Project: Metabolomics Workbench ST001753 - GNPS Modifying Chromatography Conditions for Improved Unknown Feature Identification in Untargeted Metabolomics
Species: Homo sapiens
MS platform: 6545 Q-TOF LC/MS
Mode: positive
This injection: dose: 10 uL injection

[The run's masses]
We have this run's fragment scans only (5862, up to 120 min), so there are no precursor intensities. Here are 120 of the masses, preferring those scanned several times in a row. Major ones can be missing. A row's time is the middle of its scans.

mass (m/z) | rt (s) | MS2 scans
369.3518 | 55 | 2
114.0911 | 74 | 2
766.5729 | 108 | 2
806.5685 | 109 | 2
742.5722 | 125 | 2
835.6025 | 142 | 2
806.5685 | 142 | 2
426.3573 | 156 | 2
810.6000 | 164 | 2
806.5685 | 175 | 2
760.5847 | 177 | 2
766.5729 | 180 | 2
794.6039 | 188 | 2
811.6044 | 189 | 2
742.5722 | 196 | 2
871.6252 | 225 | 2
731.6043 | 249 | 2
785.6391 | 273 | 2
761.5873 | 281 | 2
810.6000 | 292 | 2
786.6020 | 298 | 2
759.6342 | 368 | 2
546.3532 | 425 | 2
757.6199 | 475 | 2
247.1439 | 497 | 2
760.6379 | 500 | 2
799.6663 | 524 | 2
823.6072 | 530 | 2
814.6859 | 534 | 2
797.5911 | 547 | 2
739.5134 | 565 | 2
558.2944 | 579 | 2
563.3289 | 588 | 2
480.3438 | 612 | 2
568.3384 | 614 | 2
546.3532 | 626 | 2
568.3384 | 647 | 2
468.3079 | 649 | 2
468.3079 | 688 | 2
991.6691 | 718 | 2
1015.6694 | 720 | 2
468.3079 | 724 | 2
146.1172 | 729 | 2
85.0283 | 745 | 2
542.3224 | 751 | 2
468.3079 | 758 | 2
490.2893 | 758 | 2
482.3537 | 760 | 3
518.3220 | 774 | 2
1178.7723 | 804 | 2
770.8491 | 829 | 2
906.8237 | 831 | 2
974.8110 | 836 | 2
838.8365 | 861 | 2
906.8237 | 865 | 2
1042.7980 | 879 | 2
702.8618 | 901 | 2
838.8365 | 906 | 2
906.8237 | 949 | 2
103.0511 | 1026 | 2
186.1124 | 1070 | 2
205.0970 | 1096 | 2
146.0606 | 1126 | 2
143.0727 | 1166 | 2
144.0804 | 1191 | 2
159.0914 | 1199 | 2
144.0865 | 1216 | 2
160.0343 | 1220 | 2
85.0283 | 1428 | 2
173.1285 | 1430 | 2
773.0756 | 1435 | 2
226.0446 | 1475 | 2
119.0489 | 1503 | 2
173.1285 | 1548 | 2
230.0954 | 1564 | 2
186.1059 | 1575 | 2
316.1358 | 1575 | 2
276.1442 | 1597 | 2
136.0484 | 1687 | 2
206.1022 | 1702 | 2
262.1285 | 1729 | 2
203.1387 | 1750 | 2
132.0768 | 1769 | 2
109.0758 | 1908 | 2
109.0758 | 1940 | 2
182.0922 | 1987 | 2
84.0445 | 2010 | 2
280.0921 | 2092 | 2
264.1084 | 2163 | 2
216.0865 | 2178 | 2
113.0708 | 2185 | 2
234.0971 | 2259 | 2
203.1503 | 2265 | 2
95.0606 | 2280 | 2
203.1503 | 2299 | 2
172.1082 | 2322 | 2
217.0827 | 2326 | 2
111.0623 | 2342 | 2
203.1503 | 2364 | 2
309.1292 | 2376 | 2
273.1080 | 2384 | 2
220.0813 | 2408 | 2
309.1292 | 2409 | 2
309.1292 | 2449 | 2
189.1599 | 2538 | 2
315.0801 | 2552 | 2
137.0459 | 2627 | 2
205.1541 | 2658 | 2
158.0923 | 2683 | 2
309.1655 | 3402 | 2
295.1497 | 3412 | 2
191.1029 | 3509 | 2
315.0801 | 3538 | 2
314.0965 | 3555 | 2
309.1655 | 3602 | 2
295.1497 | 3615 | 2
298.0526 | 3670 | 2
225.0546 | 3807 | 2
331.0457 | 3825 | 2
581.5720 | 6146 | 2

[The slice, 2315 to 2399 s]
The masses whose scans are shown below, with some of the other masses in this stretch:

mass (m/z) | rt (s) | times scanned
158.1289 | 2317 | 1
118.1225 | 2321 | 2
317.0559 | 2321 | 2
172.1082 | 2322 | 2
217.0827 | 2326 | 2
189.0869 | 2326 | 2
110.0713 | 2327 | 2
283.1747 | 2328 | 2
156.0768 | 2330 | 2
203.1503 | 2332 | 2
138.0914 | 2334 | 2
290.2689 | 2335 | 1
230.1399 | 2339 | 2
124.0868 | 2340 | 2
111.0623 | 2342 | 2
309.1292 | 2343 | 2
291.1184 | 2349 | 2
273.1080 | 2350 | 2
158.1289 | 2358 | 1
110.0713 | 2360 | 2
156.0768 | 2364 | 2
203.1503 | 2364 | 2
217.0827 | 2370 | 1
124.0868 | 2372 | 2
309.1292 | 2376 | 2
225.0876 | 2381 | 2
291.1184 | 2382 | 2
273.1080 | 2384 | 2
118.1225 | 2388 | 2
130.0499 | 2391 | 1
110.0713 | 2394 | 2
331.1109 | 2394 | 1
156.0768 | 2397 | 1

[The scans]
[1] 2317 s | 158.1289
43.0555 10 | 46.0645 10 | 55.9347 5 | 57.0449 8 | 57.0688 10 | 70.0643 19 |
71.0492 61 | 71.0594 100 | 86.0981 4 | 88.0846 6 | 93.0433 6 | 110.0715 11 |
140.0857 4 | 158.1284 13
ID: Tentative composition C7H16N3O+. May be an in-source fragment.
Peak assignments: 158.1284: C7H16N3O+ precursor; 110.0715: C5H8N3+; 71.0594: C3H7N2+ (loss of C4H9NO); 71.0492: C4H7O+ (loss of C3H9N3); 70.0643: C4H8N+ (loss of C3H8N2O); 57.0449: C2H5N2+ (loss of C5H11NO); 46.0645: C2H8N+ (loss of C5H8N2O)

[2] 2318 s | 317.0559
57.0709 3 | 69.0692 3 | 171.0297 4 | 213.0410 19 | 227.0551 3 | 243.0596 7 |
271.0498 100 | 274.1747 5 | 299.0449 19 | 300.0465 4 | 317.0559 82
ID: Precursor loses H2O to 299.0449, CH2O2 to 271.0498.

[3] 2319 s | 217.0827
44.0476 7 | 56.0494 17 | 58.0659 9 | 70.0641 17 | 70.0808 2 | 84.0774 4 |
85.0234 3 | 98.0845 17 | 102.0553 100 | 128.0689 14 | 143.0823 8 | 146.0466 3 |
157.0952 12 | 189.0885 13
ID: Tentative composition C8H13N2O5+. This scan alone may not settle the call.
Peak assignments: 143.0823: C6H11N2O2+ (loss of C2H2O3); 102.0553: C4H8NO2+ (loss of C4H5NO3); 70.0641: C4H8N+ (loss of C4H5NO5); 58.0659: C3H8N+ (loss of C5H5NO5); 56.0494: C3H6N+ (loss of C5H7NO5)
Candidates, with the chance of each: 2-[4-(carboxymethyl)-3-oxopiperazin-1-yl]acetic acid, O=C(O)CN1CCN(CC(=O)O)C(=O)C1 as [M+H]+, p=18%; Ethylenediaminetriacetic acid, O=C(O)CNCCN(CC(=O)O)CC(=O)O as [M+H-H2O]+, p=12%; none of these, p=70%

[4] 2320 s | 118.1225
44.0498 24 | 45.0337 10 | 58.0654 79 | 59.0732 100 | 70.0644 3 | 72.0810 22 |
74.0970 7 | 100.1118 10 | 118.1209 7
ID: Likely N,N-Diethylethanolamine, CCN(CC)CCO (C6H15NO, [M+H]+). Likely class: Organonitrogen compounds.
Peak assignments: 100.1118: C6H14N+ (loss of H2O); 74.0970: C4H12N+ (loss of C2H4O); 72.0810: C4H10N+ (loss of C2H6O); 58.0654: C3H8N+ (loss of C3H8O); 45.0337: C2H5O+ (loss of C4H11N); 44.0498: C2H6N+ (loss of C4H10O)
Candidates for C6H15NO [M+H]+, with the chance of each: N,N-Diethylethanolamine, CCN(CC)CCO, p=80%; none of these, p=20%

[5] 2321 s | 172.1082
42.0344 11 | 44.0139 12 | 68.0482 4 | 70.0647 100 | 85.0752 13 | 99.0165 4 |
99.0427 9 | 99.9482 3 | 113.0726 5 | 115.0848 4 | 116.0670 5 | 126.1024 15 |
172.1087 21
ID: Ion C7H14N3O2+, likely [M+H]+ of C7H13N3O2; structure open.
Peak assignments: 172.1087: C7H14N3O2+ precursor; 126.1024: C6H12N3+ (loss of CH2O2); 85.0752: C4H9N2+ (loss of C3H5NO2); 70.0647: C4H8N+ (loss of C3H6N2O2); 44.0139: CH2NO+ (loss of C6H12N2O); 42.0344: C2H4N+ (loss of C5H10N2O2)

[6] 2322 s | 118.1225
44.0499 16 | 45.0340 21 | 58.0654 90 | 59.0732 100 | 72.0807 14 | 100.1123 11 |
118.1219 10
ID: The ion is C6H16NO+. Likely class: Organonitrogen compounds.
Peak assignments: 118.1219: C6H16NO+ precursor; 100.1123: C6H14N+ (loss of H2O); 72.0807: C4H10N+ (loss of C2H6O); 58.0654: C3H8N+ (loss of C3H8O); 45.0340: C2H5O+ (loss of C4H11N); 44.0499: C2H6N+ (loss of C4H10O)

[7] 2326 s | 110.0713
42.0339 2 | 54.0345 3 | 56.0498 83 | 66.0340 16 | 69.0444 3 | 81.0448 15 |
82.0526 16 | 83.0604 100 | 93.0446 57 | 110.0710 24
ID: The ion is C5H8N3+. May be an in-source fragment.
Peak assignments: 110.0710: C5H8N3+ precursor; 93.0446: C5H5N2+ (loss of NH3); 83.0604: C4H7N2+ (loss of HCN); 81.0448: C4H5N2+ (loss of CH3N); 66.0340: C4H4N+ (loss of CH4N2); 56.0498: C3H6N+ (loss of C2H2N2)

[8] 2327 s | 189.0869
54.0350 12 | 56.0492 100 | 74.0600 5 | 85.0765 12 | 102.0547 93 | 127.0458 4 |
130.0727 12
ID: Ion C7H13N2O4+, likely [M+H]+ of C7H12N2O4; structure open.
Peak assignments: 102.0547: C4H8NO2+ (loss of C3H5NO2); 85.0765: C4H9N2+ (loss of C3H4O4); 74.0600: C3H8NO+ (loss of C4H5NO3); 56.0492: C3H6N+ (loss of C4H7NO4)
Candidates for C7H12N2O4 [M+H]+, with the chance of each: 2-[3-(carboxymethyl)imidazolidin-1-yl]acetic acid, O=C(O)CN1CCN(CC(=O)O)C1, p=14%; none of these, p=86%

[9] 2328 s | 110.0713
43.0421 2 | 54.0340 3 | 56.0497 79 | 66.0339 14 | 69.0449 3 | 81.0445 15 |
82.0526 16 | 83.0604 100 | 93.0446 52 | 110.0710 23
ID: The ion is C5H8N3+. May be an in-source fragment.
Peak assignments: 110.0710: C5H8N3+ precursor; 93.0446: C5H5N2+ (loss of NH3); 83.0604: C4H7N2+ (loss of HCN); 81.0445: C4H5N2+ (loss of CH3N); 66.0339: C4H4N+ (loss of CH4N2); 56.0497: C3H6N+ (loss of C2H2N2)

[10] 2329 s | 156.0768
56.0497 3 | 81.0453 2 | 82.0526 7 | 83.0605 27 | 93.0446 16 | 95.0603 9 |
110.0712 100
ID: Level 2: histidine | C6H9N3O2 | [M+H]+ | NC(Cc1cnc[nH]1)C(=O)O.
Peak assignments: 110.0712: C5H8N3+ histidine immonium; 95.0603: C5H7N2+ (loss of CH3NO2); 93.0446: C5H5N2+ (loss of CH5NO2); 83.0605: C4H7N2+ (piece *Cc1cnc[nH]1); 81.0453: C4H5N2+ (piece *Cc1cnc[nH]1); 56.0497: C3H6N+ (loss of C3H4N2O2)

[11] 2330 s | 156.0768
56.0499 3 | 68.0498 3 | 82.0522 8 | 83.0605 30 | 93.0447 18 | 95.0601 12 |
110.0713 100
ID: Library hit: histidine; C6H9N3O2; [M+H]+; NC(Cc1cnc[nH]1)C(=O)O.
Peak assignments: 110.0713: C5H8N3+ histidine immonium; 95.0601: C5H7N2+ (loss of CH3NO2); 93.0447: C5H5N2+ (loss of CH5NO2); 83.0605: C4H7N2+ (piece *Cc1cnc[nH]1); 68.0498: C4H6N+ (loss of C2H4N2O2); 56.0499: C3H6N+ (loss of C3H4N2O2)

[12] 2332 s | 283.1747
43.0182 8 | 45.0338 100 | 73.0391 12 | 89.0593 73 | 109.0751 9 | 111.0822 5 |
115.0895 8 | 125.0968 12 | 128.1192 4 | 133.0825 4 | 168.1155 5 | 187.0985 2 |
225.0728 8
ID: [M+H]+ of C12H26O7; best candidate, uncertain: Hexaethylene glycol, OCCOCCOCCOCCOCCOCCO. This scan alone may not settle the call.
Peak assignments: 125.0968: C8H13O+; 89.0593: C4H9O2+ (loss of C8H18O5); 45.0338: C2H5O+; 43.0182: C2H3O+
Candidates for C12H26O7 [M+H]+, with the chance of each: Hexaethylene glycol, OCCOCCOCCOCCOCCOCCO, p=68%; none of these, p=32%

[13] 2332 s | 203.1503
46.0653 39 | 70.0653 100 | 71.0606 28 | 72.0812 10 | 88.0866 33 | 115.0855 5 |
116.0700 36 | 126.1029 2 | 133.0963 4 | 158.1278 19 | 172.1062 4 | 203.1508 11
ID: Ion C8H19N4O2+, likely [M+H]+ of C8H18N4O2; structure open.
Peak assignments: 203.1508: C8H19N4O2+ precursor; 158.1278: C7H16N3O+ (loss of CH3NO); 116.0700: C5H10NO2+ (loss of C3H9N3); 115.0855: C5H11N2O+ (loss of C3H8N2O); 88.0866: C3H10N3+ (loss of C5H9NO2); 72.0812: C4H10N+ (loss of C4H9N3O2); 71.0606: C3H7N2+ (loss of C5H12N2O2); 70.0653: C4H8N+ (loss of C4H11N3O2); 46.0653: C2H8N+ (loss of C6H11N3O2)

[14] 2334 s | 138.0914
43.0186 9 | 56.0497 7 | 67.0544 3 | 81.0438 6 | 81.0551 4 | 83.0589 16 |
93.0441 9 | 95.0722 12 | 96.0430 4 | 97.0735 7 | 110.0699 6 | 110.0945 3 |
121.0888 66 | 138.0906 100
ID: Ion C8H12NO+, likely [M+H]+ of C8H11NO; structure open.
Peak assignments: 138.0906: C8H12NO+ precursor; 121.0888: C8H11N+•; 67.0544: C5H7+ (loss of C3H5NO); 56.0497: C3H6N+ (loss of C5H6O); 43.0186: C2H3O+ (loss of C6H9N)

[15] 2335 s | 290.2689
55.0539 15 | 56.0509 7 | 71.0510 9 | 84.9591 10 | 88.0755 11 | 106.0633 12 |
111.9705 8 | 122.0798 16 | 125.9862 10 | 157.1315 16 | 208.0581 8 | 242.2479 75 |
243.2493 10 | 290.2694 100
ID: Tentative composition C16H36NO3+.
Peak assignments: 290.2694: C16H36NO3+ precursor; 242.2479: C15H32NO+ (loss of CH4O2); 88.0755: C4H10NO+; 55.0539: C4H7+
Candidates for C16H32O3 [M+NH4]+, with the chance of each: 16-hydroxypalmitic acid, O=C(O)CCCCCCCCCCCCCCCO, p=7%; hydroxyhexadecanoate, CCCCCCCCCCCCCCC(O)C(=O)O, p=3%; none of these, p=90%

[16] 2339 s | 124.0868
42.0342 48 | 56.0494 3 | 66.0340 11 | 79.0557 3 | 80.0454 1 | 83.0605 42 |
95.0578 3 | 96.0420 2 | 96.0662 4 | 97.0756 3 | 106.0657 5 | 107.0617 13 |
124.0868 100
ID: The ion is C6H10N3+.
Peak assignments: 124.0868: C6H10N3+ precursor; 97.0756: C5H9N2+ (loss of HCN); 83.0605: C4H7N2+ (loss of C2H3N); 66.0340: C4H4N+ (loss of C2H6N2); 56.0494: C3H6N+ (loss of C3H4N2); 42.0342: C2H4N+ (loss of C4H6N2)

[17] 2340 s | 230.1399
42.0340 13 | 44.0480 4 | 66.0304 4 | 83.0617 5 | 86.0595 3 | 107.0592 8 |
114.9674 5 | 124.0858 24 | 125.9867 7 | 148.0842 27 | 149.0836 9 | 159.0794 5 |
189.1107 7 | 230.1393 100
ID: The ion is C12H16N5+. This scan alone may not settle the call.

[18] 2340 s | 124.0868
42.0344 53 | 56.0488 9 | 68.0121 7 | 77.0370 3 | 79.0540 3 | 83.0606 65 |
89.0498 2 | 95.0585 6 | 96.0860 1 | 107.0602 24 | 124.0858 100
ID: The ion is C6H10N3+.
Peak assignments: 124.0858: C6H10N3+ precursor; 107.0602: C6H7N2+ (loss of NH3); 83.0606: C4H7N2+ (loss of C2H3N); 56.0488: C3H6N+ (loss of C3H4N2); 42.0344: C2H4N+ (loss of C4H6N2)

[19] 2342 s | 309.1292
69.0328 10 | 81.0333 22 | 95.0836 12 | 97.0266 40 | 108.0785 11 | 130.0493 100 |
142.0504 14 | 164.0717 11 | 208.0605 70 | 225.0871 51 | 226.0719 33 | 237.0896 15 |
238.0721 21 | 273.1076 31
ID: Ion C11H21N2O8+, likely [M+H]+ of C11H20N2O8; structure open. Likely class: Carboxylic acids and derivatives.
Peak assignments: 273.1076: C11H17N2O6+ (loss of 2 H2O); 225.0871: C10H13N2O4+; 208.0605: C10H10NO4+; 142.0504: C6H8NO3+ (loss of C5H13NO5); 130.0493: C5H8NO3+ (loss of C6H13NO5); 81.0333: C5H5O+; 69.0328: C4H5O+
Candidates for C11H20N2O8 [M+H]+, with the chance of each: NC(=O)CCC(NCC(=O)C(O)C(O)C(O)CO)C(=O)O, p=45%; NC(=O)CCC(NC(C=O)C(O)C(O)C(O)CO)C(=O)O (in silico), p=3%; none of these, p=52%

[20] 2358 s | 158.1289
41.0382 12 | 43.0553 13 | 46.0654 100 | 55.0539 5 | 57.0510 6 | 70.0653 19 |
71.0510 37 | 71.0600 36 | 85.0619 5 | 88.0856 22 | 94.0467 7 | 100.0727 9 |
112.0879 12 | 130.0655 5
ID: Ion C7H16N3O+, likely [M+H]+ of C7H15N3O; structure open.
Peak assignments: 71.0600: C3H7N2+ (loss of C4H9NO); 70.0653: C4H8N+ (loss of C3H8N2O); 55.0539: C4H7+ (loss of C3H9N3O); 46.0654: C2H8N+ (loss of C5H8N2O); 41.0382: C3H5+ (loss of C4H11N3O)

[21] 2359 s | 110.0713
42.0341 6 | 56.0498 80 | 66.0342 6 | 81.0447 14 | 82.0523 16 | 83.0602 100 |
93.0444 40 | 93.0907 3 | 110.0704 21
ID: The ion is C5H8N3+. May be an in-source fragment.
Peak assignments: 110.0704: C5H8N3+ precursor; 93.0444: C5H5N2+ (loss of NH3); 83.0602: C4H7N2+ (loss of HCN); 81.0447: C4H5N2+ (loss of CH3N); 66.0342: C4H4N+ (loss of CH4N2); 56.0498: C3H6N+ (loss of C2H2N2); 42.0341: C2H4N+ (loss of C3H4N2)

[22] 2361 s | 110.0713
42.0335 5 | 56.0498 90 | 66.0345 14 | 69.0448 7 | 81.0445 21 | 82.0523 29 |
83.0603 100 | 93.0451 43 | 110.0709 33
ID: The ion is C5H8N3+.
Peak assignments: 110.0709: C5H8N3+ precursor; 93.0451: C5H5N2+ (loss of NH3); 83.0603: C4H7N2+ (loss of HCN); 81.0445: C4H5N2+ (loss of CH3N); 69.0448: C3H5N2+ (loss of C2H3N); 66.0345: C4H4N+ (loss of CH4N2); 56.0498: C3H6N+ (loss of C2H2N2); 42.0335: C2H4N+ (loss of C3H4N2)

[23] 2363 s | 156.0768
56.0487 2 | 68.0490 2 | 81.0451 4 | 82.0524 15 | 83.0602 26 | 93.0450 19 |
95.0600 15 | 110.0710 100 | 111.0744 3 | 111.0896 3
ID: histidine, C6H9N3O2, [M+H]+, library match (level 2). SMILES c1ncc(CC(N)C(=O)O)[nH]1.
Peak assignments: 110.0710: C5H8N3+ histidine immonium; 95.0600: C5H7N2+ (loss of CH3NO2); 93.0450: C5H5N2+ (loss of CH5NO2); 83.0602: C4H7N2+ (piece *Cc1cnc[nH]1); 81.0451: C4H5N2+ (piece *Cc1cnc[nH]1); 68.0490: C4H6N+ (loss of C2H4N2O2); 56.0487: C3H6N+ (loss of C3H4N2O2)

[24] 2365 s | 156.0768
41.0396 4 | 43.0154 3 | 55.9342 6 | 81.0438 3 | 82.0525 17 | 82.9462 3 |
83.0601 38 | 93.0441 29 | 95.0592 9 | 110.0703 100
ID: Tentative composition C6H10N3O2+. This ion alone may not settle the call.
Peak assignments: 110.0703: C5H8N3+ (loss of CH2O2); 93.0441: C5H5N2+ (loss of CH5NO2); 83.0601: C4H7N2+ (loss of C2H3NO2)

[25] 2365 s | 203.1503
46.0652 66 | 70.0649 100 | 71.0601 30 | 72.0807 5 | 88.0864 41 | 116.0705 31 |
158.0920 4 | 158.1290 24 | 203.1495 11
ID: Ion C8H19N4O2+, likely [M+H]+ of C8H18N4O2; structure open.
Peak assignments: 203.1495: C8H19N4O2+ precursor; 158.1290: C7H16N3O+ (loss of CH3NO); 158.0920: C6H12N3O2+ (loss of C2H7N); 116.0705: C5H10NO2+ (loss of C3H9N3); 88.0864: C3H10N3+ (loss of C5H9NO2); 72.0807: C4H10N+ (loss of C4H9N3O2); 71.0601: C3H7N2+ (loss of C5H12N2O2); 70.0649: C4H8N+ (loss of C4H11N3O2); 46.0652: C2H8N+ (loss of C6H11N3O2)

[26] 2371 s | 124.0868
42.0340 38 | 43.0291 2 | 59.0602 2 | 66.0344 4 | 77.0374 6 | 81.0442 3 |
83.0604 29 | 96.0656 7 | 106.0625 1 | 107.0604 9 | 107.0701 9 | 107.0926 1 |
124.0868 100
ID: The ion is C6H10N3+.
Peak assignments: 124.0868: C6H10N3+ precursor; 107.0604: C6H7N2+ (loss of NH3); 83.0604: C4H7N2+ (loss of C2H3N); 81.0442: C4H5N2+ (loss of C2H5N); 66.0344: C4H4N+ (loss of C2H6N2); 59.0602: C2H7N2+ (loss of C4H3N); 42.0340: C2H4N+ (loss of C4H6N2)

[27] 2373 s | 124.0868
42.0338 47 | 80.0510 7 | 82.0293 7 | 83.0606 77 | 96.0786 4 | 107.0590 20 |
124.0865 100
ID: The ion is C6H10N3+.
Peak assignments: 124.0865: C6H10N3+ precursor; 83.0606: C4H7N2+ (loss of C2H3N); 42.0338: C2H4N+ (loss of C4H6N2)

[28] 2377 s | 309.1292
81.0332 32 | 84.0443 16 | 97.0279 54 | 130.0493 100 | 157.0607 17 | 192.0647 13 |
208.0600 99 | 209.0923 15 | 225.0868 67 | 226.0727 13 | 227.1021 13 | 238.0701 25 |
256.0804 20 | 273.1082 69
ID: Ion C11H21N2O8+, likely [M+H]+ of C11H20N2O8; structure open.
Peak assignments: 273.1082: C11H17N2O6+ (loss of 2 H2O); 256.0804: C11H14NO6+ (loss of 2 H2O + NH3); 238.0701: C11H12NO5+; 227.1021: C10H15N2O4+; 225.0868: C10H13N2O4+; 209.0923: C10H13N2O3+; 208.0600: C10H10NO4+; 192.0647: C10H10NO3+; 157.0607: C6H9N2O3+ (loss of C5H12O5); 130.0493: C5H8NO3+ (loss of C6H13NO5); 97.0279: C5H5O2+; 84.0443: C4H6NO+; 81.0332: C5H5O+
Candidates for C11H20N2O8 [M+H]+, with the chance of each: NC(=O)CCC(NCC(=O)C(O)C(O)C(O)CO)C(=O)O, p=45%; NC(=O)CCC(NC(C=O)C(O)C(O)C(O)CO)C(=O)O (in silico), p=3%; none of these, p=52%

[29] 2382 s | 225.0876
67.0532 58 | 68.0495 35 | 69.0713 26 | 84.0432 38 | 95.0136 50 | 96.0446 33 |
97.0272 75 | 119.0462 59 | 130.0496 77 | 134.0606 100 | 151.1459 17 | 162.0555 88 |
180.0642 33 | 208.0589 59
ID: Ion C10H13N2O4+, likely [M+H]+ of C10H12N2O4; structure open. This scan alone may not settle the call.
Peak assignments: 162.0555: C9H8NO2+ (loss of CH5NO2); 134.0606: C8H8NO+ (loss of C2H5NO3); 130.0496: C5H8NO3+ (loss of C5H5NO); 96.0446: C5H6NO+ (loss of C5H7NO3); 95.0136: C5H3O2+ (loss of C5H10N2O2); 68.0495: C4H6N+ (loss of C6H7NO4); 67.0532: C5H7+ (loss of C5H6N2O4)
Candidates for C10H12N2O4 [M+H]+, with the chance of each: NC(=O)CCC(N=Cc1ccco1)C(=O)O (in silico), p=16%; none of these, p=84%

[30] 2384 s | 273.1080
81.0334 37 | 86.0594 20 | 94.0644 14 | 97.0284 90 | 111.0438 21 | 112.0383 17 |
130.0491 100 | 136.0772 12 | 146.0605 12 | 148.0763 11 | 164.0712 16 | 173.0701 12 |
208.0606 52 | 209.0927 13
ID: The ion is C11H17N2O6+.
Peak assignments: 209.0927: C10H13N2O3+ (loss of CH2O2 + H2O); 208.0606: C10H10NO4+; 173.0701: C10H9N2O+; 164.0712: C9H10NO2+ (loss of C2H7NO4); 148.0763: C9H10NO+ (loss of C2H7NO5); 146.0605: C9H8NO+; 130.0491: C5H8NO3+ (loss of C6H9NO3); 112.0383: C5H6NO2+ (loss of C6H11NO4); 111.0438: C6H7O2+ (loss of C5H10N2O4); 97.0284: C5H5O2+ (loss of C6H12N2O4); 94.0644: C6H8N+ (loss of C5H9NO6); 86.0594: C4H8NO+ (loss of C7H9NO5); 81.0334: C5H5O+ (loss of C6H12N2O5)

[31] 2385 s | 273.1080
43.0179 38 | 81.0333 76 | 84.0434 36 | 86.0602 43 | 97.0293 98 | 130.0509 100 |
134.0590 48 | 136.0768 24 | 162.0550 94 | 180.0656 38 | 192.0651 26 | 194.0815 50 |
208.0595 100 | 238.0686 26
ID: The ion is C11H17N2O6+.
Peak assignments: 208.0595: C10H10NO4+; 194.0815: C10H12NO3+ (loss of CH5NO3); 192.0651: C10H10NO3+; 180.0656: C9H10NO3+ (loss of C2H7NO3); 162.0550: C9H8NO2+; 134.0590: C8H8NO+ (loss of C3H9NO5); 97.0293: C5H5O2+ (loss of C6H12N2O4); 86.0602: C4H8NO+ (loss of C7H9NO5); 84.0434: C4H6NO+ (loss of C7H11NO5); 81.0333: C5H5O+ (loss of C6H12N2O5); 43.0179: C2H3O+

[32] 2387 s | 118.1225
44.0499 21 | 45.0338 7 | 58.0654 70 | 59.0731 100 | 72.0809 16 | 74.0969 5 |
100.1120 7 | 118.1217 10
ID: The ion is C6H16NO+.
Peak assignments: 118.1217: C6H16NO+ precursor; 100.1120: C6H14N+ (loss of H2O); 74.0969: C4H12N+ (loss of C2H4O); 72.0809: C4H10N+ (loss of C2H6O); 58.0654: C3H8N+ (loss of C3H8O); 45.0338: C2H5O+ (loss of C4H11N); 44.0499: C2H6N+ (loss of C4H10O)

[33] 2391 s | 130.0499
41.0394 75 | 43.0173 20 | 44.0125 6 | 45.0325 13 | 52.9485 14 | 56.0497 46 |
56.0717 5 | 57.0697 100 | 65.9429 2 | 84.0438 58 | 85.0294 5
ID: The ion is C5H8NO3+. This scan alone may not settle the call.
Peak assignments: 84.0438: C4H6NO+ (loss of CH2O2); 56.0497: C3H6N+ (loss of C2H2O3); 45.0325: C2H5O+ (loss of C3H3NO2); 44.0125: CH2NO+ (loss of C4H6O2); 43.0173: C2H3O+ (loss of C3H5NO2); 41.0394: C3H5+ (loss of C2H3NO3)

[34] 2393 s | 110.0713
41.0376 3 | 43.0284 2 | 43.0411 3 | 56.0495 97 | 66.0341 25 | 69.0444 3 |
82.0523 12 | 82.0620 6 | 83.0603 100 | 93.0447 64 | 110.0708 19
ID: The ion is C5H8N3+. May be an in-source fragment.
Peak assignments: 110.0708: C5H8N3+ precursor; 93.0447: C5H5N2+ (loss of NH3); 83.0603: C4H7N2+ (loss of HCN); 66.0341: C4H4N+ (loss of CH4N2); 56.0495: C3H6N+ (loss of C2H2N2)

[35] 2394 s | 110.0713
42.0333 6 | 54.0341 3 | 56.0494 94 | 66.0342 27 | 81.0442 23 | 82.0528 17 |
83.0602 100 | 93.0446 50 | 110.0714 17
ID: The ion is C5H8N3+. May be an in-source fragment.
Peak assignments: 110.0714: C5H8N3+ precursor; 93.0446: C5H5N2+ (loss of NH3); 83.0602: C4H7N2+ (loss of HCN); 81.0442: C4H5N2+ (loss of CH3N); 66.0342: C4H4N+ (loss of CH4N2); 56.0494: C3H6N+ (loss of C2H2N2); 42.0333: C2H4N+ (loss of C3H4N2)

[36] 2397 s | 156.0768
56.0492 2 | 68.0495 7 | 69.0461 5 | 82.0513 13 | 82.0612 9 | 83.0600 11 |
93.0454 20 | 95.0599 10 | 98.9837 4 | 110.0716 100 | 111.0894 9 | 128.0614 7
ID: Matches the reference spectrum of histidine. Formula C6H9N3O2, ion [M+H]+, structure NC(Cc1cnc[nH]1)C(=O)O.
Peak assignments: 110.0716: C5H8N3+ histidine immonium; 95.0599: C5H7N2+ (loss of CH3NO2); 93.0454: C5H5N2+ (loss of CH5NO2); 83.0600: C4H7N2+ (piece *Cc1cnc[nH]1); 68.0495: C4H6N+ (loss of C2H4N2O2); 56.0492: C3H6N+ (loss of C3H4N2O2)

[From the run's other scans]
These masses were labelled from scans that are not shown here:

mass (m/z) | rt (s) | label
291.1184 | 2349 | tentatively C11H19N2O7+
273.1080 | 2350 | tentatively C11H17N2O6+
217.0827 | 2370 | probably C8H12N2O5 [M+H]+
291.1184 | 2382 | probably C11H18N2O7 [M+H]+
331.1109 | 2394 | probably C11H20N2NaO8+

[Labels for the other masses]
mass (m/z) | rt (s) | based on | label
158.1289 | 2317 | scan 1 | tentatively C7H16N3O+
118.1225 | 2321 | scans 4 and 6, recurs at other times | likely N,N-Diethylethanolamine, C6H15NO [M+H]+, usually a lab contaminant (perhaps background, or a peak's tail)
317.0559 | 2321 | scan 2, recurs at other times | unassigned (perhaps background, or a peak's tail)
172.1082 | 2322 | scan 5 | probably C7H13N3O2 [M+H]+
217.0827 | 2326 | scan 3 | tentatively C8H13N2O5+
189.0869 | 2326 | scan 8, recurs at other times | probably C7H12N2O4 [M+H]+ (perhaps background, or a peak's tail)
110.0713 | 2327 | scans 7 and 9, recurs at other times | C5H8N3+ (perhaps background, or a peak's tail)
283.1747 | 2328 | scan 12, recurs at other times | tentatively Hexaethylene glycol, C12H26O7 [M+H]+, usually a lab contaminant (perhaps background, or a peak's tail)
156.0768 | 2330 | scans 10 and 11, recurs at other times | putatively histidine, C6H9N3O2 [M+H]+ (perhaps background, or a peak's tail)
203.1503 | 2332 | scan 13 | probably C8H18N4O2 [M+H]+
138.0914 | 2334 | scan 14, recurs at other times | probably C8H11NO [M+H]+ (perhaps background, or a peak's tail)
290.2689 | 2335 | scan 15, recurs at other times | tentatively C16H36NO3+ (perhaps background, or a peak's tail)
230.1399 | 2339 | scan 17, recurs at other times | probably C12H16N5+ (perhaps background, or a peak's tail)
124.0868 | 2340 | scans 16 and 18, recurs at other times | C6H10N3+ (perhaps background, or a peak's tail)
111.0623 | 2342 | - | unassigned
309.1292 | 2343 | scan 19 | probably C11H20N2O8 [M+H]+
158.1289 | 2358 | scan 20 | probably C7H15N3O [M+H]+
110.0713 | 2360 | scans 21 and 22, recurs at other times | C5H8N3+ (perhaps background, or a peak's tail)
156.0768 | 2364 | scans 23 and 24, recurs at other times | putatively histidine, C6H9N3O2 [M+H]+ (perhaps background, or a peak's tail)
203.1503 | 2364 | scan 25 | probably C8H18N4O2 [M+H]+
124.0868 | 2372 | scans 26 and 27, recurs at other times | C6H10N3+ (perhaps background, or a peak's tail)
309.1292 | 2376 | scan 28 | probably C11H20N2O8 [M+H]+
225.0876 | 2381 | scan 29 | probably C10H12N2O4 [M+H]+
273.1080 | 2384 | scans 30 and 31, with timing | probably [M+H-H2O]+ of the molecule that gives 291.1184 (C11H18N2O7)
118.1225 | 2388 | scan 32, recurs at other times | C6H16NO+ (perhaps background, or a peak's tail)
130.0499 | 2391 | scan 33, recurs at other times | probably C5H8NO3+ (perhaps background, or a peak's tail)
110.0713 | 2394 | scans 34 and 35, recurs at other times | C5H8N3+ (perhaps background, or a peak's tail)
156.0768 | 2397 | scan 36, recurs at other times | putatively histidine, C6H9N3O2 [M+H]+ (perhaps background, or a peak's tail)

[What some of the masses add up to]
- At 2382 s, 2 masses probably come from one molecule, C11H18N2O7: 291.1184 [M+H]+ and 273.1080 [M+H-H2O]+.